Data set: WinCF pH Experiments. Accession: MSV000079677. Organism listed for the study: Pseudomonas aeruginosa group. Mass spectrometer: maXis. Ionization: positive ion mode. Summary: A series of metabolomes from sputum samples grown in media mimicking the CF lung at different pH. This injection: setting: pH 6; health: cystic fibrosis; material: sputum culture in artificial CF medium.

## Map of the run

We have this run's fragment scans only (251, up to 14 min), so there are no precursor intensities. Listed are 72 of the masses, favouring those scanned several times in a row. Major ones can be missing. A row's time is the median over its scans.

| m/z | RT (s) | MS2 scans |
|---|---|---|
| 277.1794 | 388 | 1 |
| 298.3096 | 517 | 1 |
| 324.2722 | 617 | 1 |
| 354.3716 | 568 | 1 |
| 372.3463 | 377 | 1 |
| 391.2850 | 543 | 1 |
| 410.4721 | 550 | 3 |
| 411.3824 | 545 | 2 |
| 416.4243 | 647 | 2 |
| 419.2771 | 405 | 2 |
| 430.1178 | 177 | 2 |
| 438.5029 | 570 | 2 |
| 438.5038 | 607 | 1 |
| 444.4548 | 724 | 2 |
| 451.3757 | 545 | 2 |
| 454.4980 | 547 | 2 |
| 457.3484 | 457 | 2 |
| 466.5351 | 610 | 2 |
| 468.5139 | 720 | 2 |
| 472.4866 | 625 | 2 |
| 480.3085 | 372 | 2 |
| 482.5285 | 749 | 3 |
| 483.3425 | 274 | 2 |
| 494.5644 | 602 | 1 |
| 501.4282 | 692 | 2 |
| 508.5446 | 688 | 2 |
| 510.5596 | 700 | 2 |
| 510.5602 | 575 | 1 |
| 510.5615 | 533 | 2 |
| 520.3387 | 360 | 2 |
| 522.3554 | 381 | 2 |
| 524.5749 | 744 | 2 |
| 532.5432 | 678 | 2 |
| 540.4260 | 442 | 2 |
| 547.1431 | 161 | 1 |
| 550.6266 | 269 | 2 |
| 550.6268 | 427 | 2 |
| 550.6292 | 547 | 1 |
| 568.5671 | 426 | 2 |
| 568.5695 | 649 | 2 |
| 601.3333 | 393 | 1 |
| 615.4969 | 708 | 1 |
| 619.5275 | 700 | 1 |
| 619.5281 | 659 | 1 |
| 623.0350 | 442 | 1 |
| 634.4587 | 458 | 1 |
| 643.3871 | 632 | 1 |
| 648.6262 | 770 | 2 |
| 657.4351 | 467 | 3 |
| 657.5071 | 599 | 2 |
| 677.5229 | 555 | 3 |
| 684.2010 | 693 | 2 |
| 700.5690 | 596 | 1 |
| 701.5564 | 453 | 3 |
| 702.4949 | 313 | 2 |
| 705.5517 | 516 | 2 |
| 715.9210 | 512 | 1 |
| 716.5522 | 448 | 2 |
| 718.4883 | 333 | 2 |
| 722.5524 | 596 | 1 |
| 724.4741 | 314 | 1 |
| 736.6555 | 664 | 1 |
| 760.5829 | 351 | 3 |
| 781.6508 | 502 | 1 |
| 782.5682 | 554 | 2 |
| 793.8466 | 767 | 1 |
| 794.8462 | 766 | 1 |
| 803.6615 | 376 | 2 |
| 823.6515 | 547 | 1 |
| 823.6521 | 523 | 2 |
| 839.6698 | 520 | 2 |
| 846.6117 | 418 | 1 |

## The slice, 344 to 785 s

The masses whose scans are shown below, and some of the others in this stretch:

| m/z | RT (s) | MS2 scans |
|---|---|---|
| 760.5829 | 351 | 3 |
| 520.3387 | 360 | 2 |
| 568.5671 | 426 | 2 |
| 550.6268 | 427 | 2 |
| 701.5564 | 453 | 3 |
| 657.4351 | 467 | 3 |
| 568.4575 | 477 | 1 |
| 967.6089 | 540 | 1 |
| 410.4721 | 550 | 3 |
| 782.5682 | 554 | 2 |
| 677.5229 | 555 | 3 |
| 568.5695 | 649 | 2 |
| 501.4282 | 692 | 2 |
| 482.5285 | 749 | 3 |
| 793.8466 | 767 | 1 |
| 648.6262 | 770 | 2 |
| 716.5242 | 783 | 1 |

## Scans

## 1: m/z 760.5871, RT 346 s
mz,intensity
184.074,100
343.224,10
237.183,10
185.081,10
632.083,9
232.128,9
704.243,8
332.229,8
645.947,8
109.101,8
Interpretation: phosphatidylcholine; PC 34:1; C42H82NO8P; [M+H]+. Sum composition; the individual chains are not resolved.
Peaks:
  109.101 = C8H13+
  184.074 = C5H15NO4P+
  185.081 = C9H13O4+
  343.224 = C15H36O6P+

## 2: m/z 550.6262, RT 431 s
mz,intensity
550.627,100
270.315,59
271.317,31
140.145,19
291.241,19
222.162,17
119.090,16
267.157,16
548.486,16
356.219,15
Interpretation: Tentative composition C38H80N+. A better scan would help confirm this. Some main peaks are unassigned, so the spectrum may be mixed.

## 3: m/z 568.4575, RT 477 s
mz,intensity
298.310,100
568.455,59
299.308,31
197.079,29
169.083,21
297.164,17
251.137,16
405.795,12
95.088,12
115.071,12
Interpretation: Tentative composition C33H62NO6+.

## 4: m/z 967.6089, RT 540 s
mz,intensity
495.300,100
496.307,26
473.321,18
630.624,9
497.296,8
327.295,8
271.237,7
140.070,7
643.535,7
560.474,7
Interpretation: Likely formula C29H45O3P ([2M+Na]+, ion C58H90NaO6P2+). Another ion of the same compound would help confirm this.

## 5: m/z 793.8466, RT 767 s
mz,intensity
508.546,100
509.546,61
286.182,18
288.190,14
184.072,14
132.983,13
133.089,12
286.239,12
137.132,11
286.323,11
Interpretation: By mass alone: 137.132 C10H17+. Formula: undetermined. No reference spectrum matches.

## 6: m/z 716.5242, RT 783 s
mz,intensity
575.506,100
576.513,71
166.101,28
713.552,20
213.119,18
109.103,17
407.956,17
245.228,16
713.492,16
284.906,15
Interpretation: The ion is C39H75NO8P+.

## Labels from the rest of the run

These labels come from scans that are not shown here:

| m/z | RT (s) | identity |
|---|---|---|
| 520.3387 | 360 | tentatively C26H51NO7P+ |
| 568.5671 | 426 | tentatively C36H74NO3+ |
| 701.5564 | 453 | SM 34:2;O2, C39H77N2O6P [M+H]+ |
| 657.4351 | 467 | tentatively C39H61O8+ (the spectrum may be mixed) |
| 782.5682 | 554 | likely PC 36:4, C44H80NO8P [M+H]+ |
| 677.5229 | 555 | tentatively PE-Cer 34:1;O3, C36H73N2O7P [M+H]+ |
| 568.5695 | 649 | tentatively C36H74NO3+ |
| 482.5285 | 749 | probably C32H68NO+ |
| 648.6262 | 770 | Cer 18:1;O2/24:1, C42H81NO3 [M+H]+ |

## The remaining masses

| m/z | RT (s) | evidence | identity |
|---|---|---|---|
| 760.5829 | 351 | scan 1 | PC 34:1, C42H82NO8P [M+H]+ |
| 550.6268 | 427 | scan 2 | tentatively C38H80N+ (the spectrum may be mixed) |
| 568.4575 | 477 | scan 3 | tentatively C33H62NO6+ |
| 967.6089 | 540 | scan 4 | probably C29H45O3P [2M+Na]+ |
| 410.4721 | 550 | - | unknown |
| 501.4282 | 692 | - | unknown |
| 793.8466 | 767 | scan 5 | unknown |
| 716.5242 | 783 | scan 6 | probably C39H75NO8P+ |